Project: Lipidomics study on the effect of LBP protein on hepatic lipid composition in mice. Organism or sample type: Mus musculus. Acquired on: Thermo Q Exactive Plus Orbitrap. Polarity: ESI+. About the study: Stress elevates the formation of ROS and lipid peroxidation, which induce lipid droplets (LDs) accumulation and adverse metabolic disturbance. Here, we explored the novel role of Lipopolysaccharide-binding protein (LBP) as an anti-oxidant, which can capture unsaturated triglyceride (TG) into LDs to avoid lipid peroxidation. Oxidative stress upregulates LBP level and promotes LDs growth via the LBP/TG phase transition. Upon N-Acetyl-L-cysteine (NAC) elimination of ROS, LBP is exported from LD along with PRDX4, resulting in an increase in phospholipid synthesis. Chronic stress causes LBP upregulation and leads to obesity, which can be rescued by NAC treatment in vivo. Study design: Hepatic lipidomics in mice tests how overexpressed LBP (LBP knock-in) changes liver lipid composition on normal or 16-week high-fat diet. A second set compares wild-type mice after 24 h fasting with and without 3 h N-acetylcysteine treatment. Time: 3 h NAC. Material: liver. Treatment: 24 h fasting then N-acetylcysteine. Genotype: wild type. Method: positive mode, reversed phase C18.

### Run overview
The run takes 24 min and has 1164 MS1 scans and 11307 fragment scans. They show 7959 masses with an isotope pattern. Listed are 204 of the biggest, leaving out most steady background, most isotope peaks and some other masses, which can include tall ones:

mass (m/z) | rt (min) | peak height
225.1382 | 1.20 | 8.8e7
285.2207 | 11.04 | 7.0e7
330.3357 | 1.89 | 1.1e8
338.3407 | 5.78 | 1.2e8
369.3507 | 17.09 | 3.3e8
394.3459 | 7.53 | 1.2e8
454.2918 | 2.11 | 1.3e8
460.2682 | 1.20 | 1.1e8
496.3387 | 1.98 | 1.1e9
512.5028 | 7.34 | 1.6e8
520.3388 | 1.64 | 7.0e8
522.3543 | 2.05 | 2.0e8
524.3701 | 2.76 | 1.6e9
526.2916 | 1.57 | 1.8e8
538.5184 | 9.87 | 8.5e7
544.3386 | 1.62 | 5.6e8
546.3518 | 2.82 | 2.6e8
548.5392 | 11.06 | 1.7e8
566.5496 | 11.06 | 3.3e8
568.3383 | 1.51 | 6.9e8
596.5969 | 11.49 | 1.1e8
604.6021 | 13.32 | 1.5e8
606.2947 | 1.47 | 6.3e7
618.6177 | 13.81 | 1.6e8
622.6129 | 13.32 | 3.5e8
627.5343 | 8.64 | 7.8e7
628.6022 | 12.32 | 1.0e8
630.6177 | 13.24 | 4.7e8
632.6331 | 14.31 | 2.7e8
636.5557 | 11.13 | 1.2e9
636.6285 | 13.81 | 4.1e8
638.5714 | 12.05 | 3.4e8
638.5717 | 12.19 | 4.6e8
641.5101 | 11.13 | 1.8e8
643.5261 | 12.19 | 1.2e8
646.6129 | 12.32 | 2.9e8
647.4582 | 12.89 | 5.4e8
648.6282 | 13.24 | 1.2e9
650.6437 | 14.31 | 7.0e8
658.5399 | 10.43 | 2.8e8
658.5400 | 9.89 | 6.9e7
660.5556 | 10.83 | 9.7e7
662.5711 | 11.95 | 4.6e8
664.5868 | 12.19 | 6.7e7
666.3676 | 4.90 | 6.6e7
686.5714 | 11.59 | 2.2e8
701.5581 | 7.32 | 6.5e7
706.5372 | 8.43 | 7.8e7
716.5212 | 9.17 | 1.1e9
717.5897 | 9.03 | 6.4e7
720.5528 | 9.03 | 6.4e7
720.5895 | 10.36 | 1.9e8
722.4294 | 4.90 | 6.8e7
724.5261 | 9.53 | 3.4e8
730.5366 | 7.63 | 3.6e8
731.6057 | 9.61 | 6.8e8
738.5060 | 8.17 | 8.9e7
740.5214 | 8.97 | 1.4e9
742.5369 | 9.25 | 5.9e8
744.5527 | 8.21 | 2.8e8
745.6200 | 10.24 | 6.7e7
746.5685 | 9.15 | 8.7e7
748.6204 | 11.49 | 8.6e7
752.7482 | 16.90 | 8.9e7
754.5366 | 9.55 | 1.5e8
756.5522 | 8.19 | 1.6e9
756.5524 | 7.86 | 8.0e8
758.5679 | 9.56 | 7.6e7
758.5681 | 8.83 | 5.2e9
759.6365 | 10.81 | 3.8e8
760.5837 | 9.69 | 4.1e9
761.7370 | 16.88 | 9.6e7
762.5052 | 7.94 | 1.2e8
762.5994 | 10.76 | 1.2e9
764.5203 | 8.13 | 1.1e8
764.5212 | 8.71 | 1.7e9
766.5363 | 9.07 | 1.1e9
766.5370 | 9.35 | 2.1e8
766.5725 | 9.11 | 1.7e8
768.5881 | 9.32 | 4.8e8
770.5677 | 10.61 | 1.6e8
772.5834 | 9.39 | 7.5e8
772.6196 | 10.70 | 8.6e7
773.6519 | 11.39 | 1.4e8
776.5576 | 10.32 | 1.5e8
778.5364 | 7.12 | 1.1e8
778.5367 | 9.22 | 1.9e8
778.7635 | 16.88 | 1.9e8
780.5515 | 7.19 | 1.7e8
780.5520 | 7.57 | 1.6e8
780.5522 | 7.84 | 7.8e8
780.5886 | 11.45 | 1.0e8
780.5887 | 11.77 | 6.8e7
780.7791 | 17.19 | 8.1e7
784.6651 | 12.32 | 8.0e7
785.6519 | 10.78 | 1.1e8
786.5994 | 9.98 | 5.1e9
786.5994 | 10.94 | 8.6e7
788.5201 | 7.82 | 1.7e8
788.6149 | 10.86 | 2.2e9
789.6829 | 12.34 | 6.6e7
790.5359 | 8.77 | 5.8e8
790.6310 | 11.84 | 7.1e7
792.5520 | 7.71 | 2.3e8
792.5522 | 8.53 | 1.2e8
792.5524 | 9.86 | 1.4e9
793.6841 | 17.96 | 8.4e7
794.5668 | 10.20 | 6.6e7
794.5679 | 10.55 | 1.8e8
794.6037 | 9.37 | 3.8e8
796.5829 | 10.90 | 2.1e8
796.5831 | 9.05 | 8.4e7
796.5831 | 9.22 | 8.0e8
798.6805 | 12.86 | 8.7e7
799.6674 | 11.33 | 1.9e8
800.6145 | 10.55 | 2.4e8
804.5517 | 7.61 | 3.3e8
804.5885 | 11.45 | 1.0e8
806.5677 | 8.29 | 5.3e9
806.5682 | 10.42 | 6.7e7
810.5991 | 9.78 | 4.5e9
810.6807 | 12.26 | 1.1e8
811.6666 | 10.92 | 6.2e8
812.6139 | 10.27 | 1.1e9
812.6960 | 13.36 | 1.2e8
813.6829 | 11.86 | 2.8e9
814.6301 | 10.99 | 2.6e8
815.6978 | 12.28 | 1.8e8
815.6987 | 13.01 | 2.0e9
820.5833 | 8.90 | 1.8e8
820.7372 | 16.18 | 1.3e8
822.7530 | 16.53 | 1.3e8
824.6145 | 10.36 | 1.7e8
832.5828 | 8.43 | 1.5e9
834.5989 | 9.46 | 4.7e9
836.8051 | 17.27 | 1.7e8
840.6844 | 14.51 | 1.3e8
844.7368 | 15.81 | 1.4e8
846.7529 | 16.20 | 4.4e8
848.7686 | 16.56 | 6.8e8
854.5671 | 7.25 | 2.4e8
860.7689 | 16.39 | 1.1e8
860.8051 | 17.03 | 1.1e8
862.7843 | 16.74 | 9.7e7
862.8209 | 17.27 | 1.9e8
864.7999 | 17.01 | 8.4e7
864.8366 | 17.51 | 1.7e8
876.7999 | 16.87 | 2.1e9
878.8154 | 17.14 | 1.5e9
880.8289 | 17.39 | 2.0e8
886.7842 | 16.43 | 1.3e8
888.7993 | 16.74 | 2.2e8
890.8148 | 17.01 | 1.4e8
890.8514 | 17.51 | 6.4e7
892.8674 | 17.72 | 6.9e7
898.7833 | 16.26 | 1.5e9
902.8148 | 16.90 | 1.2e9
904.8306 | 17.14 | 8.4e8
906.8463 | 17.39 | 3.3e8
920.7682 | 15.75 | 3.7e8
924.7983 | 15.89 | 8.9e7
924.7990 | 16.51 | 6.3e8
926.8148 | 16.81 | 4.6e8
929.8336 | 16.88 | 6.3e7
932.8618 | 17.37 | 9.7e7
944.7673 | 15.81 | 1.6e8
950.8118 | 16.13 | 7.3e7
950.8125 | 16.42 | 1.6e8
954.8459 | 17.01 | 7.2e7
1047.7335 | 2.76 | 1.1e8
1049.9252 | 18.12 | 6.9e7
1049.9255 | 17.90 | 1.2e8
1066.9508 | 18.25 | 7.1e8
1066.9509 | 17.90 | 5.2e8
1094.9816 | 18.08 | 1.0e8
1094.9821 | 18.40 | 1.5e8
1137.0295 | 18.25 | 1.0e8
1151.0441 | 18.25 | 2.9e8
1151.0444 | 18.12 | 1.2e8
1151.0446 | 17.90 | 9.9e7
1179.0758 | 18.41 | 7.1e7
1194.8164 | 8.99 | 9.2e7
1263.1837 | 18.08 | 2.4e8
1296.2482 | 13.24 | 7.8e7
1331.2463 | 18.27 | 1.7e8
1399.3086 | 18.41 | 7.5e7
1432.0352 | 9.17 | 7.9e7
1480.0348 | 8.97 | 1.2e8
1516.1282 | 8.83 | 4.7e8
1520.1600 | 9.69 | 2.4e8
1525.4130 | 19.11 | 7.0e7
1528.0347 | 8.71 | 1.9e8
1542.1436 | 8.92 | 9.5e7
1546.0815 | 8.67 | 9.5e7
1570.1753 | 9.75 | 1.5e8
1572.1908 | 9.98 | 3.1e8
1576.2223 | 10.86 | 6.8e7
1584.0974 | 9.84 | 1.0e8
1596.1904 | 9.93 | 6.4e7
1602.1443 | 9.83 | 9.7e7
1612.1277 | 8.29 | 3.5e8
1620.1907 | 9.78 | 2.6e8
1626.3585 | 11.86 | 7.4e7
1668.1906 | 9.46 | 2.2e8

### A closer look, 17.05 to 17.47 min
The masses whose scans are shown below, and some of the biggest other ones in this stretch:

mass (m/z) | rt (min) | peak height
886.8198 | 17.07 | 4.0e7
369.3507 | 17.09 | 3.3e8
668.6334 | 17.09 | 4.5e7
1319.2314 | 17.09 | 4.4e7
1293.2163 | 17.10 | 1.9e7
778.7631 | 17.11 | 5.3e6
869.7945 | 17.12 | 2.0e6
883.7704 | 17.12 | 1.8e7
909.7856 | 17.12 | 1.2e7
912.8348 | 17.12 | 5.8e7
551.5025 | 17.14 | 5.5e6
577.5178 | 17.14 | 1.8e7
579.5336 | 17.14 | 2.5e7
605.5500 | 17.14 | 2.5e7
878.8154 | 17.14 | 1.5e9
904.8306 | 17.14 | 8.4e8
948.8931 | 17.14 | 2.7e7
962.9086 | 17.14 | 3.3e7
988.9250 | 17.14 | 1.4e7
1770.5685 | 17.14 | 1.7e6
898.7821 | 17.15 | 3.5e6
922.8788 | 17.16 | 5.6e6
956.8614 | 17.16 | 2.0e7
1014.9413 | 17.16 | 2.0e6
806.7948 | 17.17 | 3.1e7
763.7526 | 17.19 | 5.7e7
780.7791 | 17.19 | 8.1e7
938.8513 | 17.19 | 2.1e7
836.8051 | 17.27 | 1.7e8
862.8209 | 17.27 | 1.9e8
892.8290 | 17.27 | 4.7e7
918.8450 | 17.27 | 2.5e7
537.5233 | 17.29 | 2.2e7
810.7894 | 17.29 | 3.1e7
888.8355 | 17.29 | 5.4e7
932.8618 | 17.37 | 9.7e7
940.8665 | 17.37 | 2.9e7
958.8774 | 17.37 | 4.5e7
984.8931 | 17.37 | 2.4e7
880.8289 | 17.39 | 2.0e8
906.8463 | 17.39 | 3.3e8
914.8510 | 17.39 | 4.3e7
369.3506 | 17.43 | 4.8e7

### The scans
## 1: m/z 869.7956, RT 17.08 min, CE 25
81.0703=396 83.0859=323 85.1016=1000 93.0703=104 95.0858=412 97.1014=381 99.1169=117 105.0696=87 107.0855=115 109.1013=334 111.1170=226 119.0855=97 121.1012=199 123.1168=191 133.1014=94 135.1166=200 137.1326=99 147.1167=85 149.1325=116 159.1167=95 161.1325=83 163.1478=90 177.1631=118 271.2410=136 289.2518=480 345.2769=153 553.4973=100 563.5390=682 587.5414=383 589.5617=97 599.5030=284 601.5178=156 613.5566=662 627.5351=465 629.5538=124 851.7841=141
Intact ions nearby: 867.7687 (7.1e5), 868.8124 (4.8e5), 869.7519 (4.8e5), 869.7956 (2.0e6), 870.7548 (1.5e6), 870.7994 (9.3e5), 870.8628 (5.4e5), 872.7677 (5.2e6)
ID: Best ion formula, uncertain: C57H105O5+. This ion alone may not settle the call.
Peak assignments: 851.7841 C57H103O4+ (H2O lost); 629.5538 C41H73O4+; 627.5351 C41H71O4+; 613.5566 C41H73O3+; 601.5178 C39H69O4+; 599.5030 C39H67O4+; 587.5414 C39H71O3+; 563.5390 C37H71O3+; 553.4973 C38H65O2+; 289.2518 C20H33O+; 177.1631 C13H21+; 163.1478 C12H19+; 161.1325 C12H17+; 159.1167 C12H15+; 149.1325 C11H17+; 147.1167 C11H15+; 137.1326 C10H17+; 135.1166 C10H15+; 133.1014 C10H13+; 123.1168 C9H15+; 121.1012 C9H13+; 119.0855 C9H11+; 111.1170 C8H15+; 109.1013 C8H13+; 107.0855 C8H11+; 105.0696 C8H9+; 99.1169 C7H15+; 97.1014 C7H13+; 95.0858 C7H11+; 93.0703 C7H9+; 85.1016 C6H13+; 83.0859 C6H11+; 81.0703 C6H9+

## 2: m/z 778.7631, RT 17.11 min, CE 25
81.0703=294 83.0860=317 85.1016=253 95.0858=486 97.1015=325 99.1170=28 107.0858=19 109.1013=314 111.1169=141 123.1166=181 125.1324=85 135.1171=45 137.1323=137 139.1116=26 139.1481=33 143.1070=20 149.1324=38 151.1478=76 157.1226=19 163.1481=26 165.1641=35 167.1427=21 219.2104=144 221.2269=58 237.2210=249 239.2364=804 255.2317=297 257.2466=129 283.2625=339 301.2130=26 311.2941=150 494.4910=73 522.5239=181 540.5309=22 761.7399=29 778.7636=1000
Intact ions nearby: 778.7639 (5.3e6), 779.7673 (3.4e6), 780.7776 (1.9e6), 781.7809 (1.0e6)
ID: Best ion formula, uncertain: C50H100NO4+. A better scan would help confirm this.
Peak assignments: 778.7636 C50H100NO4+ precursor; 522.5239 C34H68NO2+; 311.2941 C20H39O2+; 283.2625 C18H35O2+; 255.2317 C16H31O2+; 239.2364 C16H31O+; 237.2210 C16H29O+; 221.2269 C16H29+; 219.2104 C16H27+; 165.1641 C12H21+; 151.1478 C11H19+; 149.1324 C11H17+; 139.1481 C10H19+; 137.1323 C10H17+; 135.1171 C10H15+; 125.1324 C9H17+; 123.1166 C9H15+; 111.1169 C8H15+; 109.1013 C8H13+; 97.1015 C7H13+; 95.0858 C7H11+; 85.1016 C6H13+; 83.0860 C6H11+; 81.0703 C6H9+

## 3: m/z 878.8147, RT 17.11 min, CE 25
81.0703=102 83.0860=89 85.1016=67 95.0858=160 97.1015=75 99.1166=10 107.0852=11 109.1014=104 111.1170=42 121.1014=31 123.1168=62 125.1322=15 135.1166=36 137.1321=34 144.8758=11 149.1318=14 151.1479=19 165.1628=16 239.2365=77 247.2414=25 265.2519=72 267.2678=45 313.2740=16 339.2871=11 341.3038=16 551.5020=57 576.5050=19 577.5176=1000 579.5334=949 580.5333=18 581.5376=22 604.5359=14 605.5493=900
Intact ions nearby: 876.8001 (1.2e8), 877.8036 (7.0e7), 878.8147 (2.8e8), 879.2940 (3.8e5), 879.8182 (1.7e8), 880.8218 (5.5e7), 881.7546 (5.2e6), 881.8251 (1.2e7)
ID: Lipid: TG 52:1 (C55H104O6, [M+NH4]+).
Peak assignments: 605.5493 C39H73O4+; 579.5334 C37H71O4+; 577.5176 C37H69O4+; 551.5020 C35H67O4+; 267.2678 C18H35O+; 265.2519 C18H33O+; 239.2365 C16H31O+; 123.1168 C9H15+; 111.1170 C8H15+; 109.1014 C8H13+; 97.1015 C7H13+; 95.0858 C7H11+; 85.1016 C6H13+; 83.0860 C6H11+; 81.0703 C6H9+

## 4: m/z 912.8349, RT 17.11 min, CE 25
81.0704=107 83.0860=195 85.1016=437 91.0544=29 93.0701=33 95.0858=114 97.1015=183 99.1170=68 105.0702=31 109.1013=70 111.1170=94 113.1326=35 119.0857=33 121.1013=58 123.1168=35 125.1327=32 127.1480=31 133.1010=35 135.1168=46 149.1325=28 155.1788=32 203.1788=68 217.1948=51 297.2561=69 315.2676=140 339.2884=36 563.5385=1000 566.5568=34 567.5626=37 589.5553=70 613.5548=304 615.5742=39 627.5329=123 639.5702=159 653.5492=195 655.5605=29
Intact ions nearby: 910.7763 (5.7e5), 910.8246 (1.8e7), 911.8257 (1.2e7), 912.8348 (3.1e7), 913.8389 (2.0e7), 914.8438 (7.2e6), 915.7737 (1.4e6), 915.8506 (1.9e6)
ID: C59H110NO5+; most likely C59H106O5 as [M+NH4]+. No structure assigned. Likely class: Glycerolipids.
Peak assignments: 639.5702 C43H75O3+; 627.5329 C41H71O4+; 613.5548 C41H73O3+; 589.5553 C39H73O3+; 563.5385 C37H71O3+; 315.2676 C22H35O+; 217.1948 C16H25+; 135.1168 C10H15+; 121.1013 C9H13+; 111.1170 C8H15+; 109.1013 C8H13+; 99.1170 C7H15+; 97.1015 C7H13+; 95.0858 C7H11+; 85.1016 C6H13+; 83.0860 C6H11+; 81.0704 C6H9+

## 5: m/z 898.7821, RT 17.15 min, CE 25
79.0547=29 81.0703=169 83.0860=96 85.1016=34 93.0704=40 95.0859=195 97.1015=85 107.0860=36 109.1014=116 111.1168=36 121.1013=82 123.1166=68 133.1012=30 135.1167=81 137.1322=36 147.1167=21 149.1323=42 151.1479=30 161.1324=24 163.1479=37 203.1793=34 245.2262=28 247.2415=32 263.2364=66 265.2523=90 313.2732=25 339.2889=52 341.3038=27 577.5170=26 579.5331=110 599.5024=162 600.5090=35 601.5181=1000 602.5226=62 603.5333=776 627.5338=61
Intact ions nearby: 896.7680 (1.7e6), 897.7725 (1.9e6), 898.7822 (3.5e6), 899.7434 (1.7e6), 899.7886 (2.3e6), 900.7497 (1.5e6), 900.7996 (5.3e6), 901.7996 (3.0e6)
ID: C57H104NO6+; most likely C57H100O6 as [M+NH4]+. No structure assigned. Likely class: Glycerolipids.
Peak assignments: 627.5338 C41H71O4+; 603.5333 C39H71O4+; 601.5181 C39H69O4+; 599.5024 C39H67O4+; 579.5331 C37H71O4+; 339.2889 C21H39O3+; 265.2523 C18H33O+; 263.2364 C18H31O+; 149.1323 C11H17+; 135.1167 C10H15+; 123.1166 C9H15+; 121.1013 C9H13+; 109.1014 C8H13+; 97.1015 C7H13+; 95.0859 C7H11+; 83.0860 C6H11+; 81.0703 C6H9+

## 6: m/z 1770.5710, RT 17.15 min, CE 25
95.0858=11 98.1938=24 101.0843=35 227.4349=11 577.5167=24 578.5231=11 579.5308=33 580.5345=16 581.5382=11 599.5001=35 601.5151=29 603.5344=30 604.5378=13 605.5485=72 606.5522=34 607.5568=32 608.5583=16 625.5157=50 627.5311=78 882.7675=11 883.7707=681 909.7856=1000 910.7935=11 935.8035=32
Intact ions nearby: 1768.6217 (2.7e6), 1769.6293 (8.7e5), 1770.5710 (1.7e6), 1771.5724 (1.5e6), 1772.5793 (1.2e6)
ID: Best ion formula, uncertain: C114H209O12+. This ion alone may not settle the call. Some main peaks are unassigned, so the spectrum may be mixed.

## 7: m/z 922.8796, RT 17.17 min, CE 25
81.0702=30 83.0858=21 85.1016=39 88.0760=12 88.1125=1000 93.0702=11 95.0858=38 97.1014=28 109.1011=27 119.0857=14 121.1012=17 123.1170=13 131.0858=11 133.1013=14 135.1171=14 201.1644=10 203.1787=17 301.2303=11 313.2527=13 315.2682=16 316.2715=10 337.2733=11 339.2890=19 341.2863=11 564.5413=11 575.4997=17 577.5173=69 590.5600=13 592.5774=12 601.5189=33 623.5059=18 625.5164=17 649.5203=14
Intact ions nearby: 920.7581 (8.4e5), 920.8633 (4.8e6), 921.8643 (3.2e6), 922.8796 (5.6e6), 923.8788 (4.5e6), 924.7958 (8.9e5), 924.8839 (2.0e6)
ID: Best ion formula, uncertain: C58H116NO6+.

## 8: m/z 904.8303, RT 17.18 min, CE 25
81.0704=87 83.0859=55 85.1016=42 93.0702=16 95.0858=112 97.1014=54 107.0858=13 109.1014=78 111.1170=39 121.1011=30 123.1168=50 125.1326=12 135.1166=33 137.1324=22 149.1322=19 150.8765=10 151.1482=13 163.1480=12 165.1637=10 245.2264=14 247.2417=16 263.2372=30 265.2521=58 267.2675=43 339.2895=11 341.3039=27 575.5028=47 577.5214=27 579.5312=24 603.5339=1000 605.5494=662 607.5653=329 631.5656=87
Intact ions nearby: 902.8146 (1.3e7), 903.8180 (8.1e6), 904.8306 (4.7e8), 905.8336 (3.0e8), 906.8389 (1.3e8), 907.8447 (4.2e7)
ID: Level 3: TG 54:2 | C57H106O6 | [M+NH4]+.
Peak assignments: 631.5656 C41H75O4+; 607.5653 C39H75O4+; 605.5494 C39H73O4+; 603.5339 C39H71O4+; 575.5028 C37H67O4+; 267.2675 C18H35O+; 265.2521 C18H33O+; 123.1168 C9H15+; 109.1014 C8H13+; 97.1014 C7H13+; 95.0858 C7H11+; 85.1016 C6H13+; 83.0859 C6H11+; 81.0704 C6H9+

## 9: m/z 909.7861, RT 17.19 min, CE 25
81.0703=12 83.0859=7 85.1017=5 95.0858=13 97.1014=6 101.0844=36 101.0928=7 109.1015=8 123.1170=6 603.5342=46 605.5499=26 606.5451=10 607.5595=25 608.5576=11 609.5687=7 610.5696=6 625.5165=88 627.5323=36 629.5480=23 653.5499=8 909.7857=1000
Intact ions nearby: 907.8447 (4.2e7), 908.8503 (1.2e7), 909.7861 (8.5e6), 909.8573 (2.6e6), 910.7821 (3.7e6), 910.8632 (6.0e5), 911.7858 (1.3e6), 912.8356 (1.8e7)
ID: Appears at about the same time as scan 8, and together they fit one molecule, C57H106O6, as [M+NH4]+ there and [M+Na]+ here. That would make the ion C57H106NaO6+.
Peak assignments: 909.7857 C57H106NaO6+ precursor; 653.5499 C41H74NaO4+; 629.5480 C39H74NaO4+; 627.5323 C39H72NaO4+; 625.5165 C39H70NaO4+; 123.1170 C9H15+; 109.1015 C8H13+; 97.1014 C7H13+; 95.0858 C7H11+; 85.1017 C6H13+; 83.0859 C6H11+; 81.0703 C6H9+

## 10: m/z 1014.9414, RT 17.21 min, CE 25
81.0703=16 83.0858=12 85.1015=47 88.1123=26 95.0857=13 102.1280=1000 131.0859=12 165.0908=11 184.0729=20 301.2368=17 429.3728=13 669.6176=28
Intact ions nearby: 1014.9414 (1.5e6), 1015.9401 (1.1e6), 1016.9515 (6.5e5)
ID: The ion is C65H124NO6+. Likely class: Glycerolipids.
Peak assignments: 85.1015 C6H13+

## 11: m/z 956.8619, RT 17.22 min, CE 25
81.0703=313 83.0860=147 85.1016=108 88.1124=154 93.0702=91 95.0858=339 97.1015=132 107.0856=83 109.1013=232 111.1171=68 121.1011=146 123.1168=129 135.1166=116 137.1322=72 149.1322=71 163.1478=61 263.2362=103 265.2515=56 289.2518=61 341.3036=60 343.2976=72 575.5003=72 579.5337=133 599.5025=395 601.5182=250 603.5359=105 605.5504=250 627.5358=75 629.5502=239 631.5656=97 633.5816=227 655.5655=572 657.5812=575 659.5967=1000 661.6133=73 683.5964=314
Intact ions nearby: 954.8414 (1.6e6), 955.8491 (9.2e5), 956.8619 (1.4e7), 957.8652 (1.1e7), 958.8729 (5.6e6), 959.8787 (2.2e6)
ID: The ion is C61H114NO6+. Likely class: Glycerolipids.
Peak assignments: 683.5964 C45H79O4+; 661.6133 C43H81O4+; 659.5967 C43H79O4+; 657.5812 C43H77O4+; 655.5655 C43H75O4+; 633.5816 C41H77O4+; 631.5656 C41H75O4+; 629.5502 C41H73O4+; 627.5358 C41H71O4+; 605.5504 C39H73O4+; 603.5359 C39H71O4+; 601.5182 C39H69O4+; 599.5025 C39H67O4+; 579.5337 C37H71O4+; 289.2518 C20H33O+; 263.2362 C18H31O+; 163.1478 C12H19+; 149.1322 C11H17+; 137.1322 C10H17+; 135.1166 C10H15+; 123.1168 C9H15+; 121.1011 C9H13+; 111.1171 C8H15+; 109.1013 C8H13+; 107.0856 C8H11+; 97.1015 C7H13+; 95.0858 C7H11+; 93.0702 C7H9+; 85.1016 C6H13+; 83.0860 C6H11+; 81.0703 C6H9+

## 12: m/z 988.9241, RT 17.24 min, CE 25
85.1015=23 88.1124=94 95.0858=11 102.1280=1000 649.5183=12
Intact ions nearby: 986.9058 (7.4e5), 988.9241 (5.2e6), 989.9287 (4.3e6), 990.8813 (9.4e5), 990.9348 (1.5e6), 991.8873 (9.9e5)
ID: Best ion formula, uncertain: C63H122NO6+.

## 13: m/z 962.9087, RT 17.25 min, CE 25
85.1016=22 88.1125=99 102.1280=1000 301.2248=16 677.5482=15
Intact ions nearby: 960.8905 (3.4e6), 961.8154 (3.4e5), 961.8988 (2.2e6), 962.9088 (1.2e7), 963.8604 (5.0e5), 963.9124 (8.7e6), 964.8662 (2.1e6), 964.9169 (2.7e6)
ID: Best ion formula, uncertain: C61H120NO6+.

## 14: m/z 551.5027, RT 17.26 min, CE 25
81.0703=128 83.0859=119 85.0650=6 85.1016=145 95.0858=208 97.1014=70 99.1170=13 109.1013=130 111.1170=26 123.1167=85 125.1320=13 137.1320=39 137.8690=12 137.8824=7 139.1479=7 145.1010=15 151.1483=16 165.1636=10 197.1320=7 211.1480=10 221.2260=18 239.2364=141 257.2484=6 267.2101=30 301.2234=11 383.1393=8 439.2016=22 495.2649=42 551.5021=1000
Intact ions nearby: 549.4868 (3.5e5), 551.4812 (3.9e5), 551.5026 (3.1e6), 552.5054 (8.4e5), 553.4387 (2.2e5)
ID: The ion is C35H67O4+. Likely class: Glycerolipids.
Peak assignments: 551.5021 C35H67O4+ precursor; 267.2101 C20H27+; 239.2364 C16H31O+; 221.2260 C16H29+; 211.1480 C16H19+; 165.1636 C12H21+; 151.1483 C11H19+; 145.1010 C11H13+; 137.1320 C10H17+; 125.1320 C9H17+; 123.1167 C9H15+; 111.1170 C8H15+; 109.1013 C8H13+; 99.1170 C7H15+; 97.1014 C7H13+; 95.0858 C7H11+; 85.1016 C6H13+; 83.0859 C6H11+; 81.0703 C6H9+

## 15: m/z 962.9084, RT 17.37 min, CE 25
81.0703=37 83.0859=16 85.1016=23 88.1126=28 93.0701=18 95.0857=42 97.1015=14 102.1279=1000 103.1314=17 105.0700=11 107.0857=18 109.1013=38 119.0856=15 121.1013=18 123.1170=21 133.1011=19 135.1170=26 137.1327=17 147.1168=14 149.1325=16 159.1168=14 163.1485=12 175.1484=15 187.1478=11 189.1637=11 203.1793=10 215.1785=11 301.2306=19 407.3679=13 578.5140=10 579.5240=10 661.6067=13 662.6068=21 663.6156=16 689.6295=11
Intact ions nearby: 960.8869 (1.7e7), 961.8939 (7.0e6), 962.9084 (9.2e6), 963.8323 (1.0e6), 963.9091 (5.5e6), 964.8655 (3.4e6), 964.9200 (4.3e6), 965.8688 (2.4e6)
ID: Best ion formula, uncertain: C61H120NO6+.
Peak assignments: 95.0857 C7H11+

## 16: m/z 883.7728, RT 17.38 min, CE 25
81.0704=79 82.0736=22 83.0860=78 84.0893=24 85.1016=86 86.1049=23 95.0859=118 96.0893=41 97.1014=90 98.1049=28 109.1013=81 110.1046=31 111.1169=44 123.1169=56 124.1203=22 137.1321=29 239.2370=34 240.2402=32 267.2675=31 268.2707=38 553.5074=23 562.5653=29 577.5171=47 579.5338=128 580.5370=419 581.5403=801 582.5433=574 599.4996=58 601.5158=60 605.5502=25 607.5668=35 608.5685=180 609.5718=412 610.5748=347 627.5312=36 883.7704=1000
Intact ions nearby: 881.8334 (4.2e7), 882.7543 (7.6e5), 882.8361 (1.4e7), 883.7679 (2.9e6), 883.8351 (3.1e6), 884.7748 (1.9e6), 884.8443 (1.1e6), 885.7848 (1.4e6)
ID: This mass peaks at the same time as that of scan 3, and together they fit one molecule, C55H104O6, as [M+NH4]+ there and [M+Na]+ here. So this ion is probably C55H104NaO6+.

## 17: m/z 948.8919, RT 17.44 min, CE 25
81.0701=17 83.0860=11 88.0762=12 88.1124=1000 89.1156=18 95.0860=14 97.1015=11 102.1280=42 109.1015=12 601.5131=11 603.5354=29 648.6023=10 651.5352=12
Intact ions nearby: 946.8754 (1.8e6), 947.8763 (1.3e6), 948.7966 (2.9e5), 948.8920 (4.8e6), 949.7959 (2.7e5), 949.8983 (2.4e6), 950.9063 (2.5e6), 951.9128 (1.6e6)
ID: Best ion formula, uncertain: C60H118NO6+. A better scan would help confirm this.

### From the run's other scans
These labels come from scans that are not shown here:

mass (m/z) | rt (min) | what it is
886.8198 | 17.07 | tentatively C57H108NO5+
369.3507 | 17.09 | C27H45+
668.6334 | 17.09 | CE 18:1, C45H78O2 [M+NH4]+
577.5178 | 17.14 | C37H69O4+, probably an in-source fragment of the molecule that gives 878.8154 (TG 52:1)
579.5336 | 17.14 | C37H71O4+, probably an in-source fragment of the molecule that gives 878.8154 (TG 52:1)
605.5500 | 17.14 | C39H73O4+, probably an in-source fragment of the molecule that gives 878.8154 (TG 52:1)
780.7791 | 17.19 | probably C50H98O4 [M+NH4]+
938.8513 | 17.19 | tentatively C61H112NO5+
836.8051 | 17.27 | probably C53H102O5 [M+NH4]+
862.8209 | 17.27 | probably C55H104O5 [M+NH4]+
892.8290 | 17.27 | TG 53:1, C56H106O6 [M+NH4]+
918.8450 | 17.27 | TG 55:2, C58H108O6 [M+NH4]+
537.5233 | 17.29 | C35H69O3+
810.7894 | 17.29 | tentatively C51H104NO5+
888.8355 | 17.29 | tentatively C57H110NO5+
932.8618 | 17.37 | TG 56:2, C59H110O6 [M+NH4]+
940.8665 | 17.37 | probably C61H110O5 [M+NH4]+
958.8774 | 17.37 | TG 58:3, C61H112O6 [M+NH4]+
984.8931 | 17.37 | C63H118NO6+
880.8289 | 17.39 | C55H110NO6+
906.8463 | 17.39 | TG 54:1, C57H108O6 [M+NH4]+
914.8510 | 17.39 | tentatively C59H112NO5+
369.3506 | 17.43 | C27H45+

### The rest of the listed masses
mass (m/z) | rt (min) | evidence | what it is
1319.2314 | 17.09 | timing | probably [2M+NH4]+ of the molecule that gives 668.6334 (CE 18:1)
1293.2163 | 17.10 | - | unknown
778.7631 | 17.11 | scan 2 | tentatively C50H100NO4+
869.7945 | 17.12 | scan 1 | tentatively C57H105O5+
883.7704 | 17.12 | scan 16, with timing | probably [M+Na]+ of the molecule that gives 878.8154 (TG 52:1)
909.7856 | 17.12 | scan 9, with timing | probably [M+Na]+ of the molecule that gives 904.8306 (TG 54:2)
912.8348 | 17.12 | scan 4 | probably C59H106O5 [M+NH4]+
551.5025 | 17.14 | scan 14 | C35H67O4+
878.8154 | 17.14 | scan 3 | TG 52:1, C55H104O6 [M+NH4]+
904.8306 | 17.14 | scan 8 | TG 54:2, C57H106O6 [M+NH4]+
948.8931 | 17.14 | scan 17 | tentatively C60H118NO6+
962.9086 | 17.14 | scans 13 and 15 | tentatively C61H120NO6+
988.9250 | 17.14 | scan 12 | tentatively C63H122NO6+
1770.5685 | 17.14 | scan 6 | tentatively C114H209O12+ (the spectrum may be mixed)
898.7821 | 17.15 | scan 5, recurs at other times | probably C57H100O6 [M+NH4]+ (perhaps background, or a peak's tail)
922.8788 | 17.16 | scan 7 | tentatively C58H116NO6+
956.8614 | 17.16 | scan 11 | C61H114NO6+
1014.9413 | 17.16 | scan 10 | C65H124NO6+
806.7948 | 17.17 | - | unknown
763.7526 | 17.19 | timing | probably [M+H]+ of the molecule that gives 780.7791 (C50H98O4)

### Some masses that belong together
- At 17.09 min, 2 masses probably come from one molecule, CE 18:1 (C45H78O2): 668.6334 [M+NH4]+ and 1319.2314 [2M+NH4]+.
- At 17.14 min, 5 masses probably come from one molecule, TG 52:1 (C55H104O6): 878.8154 [M+NH4]+, 883.7704 [M+Na]+, 577.5178 fragment, 579.5336 fragment and 605.5500 fragment.
- At 17.14 min, 2 masses probably come from one molecule, TG 54:2 (C57H106O6): 904.8306 [M+NH4]+ and 909.7856 [M+Na]+.
- At 17.19 min, 2 masses probably come from one molecule, C50H98O4: 780.7791 [M+NH4]+ and 763.7526 [M+H]+.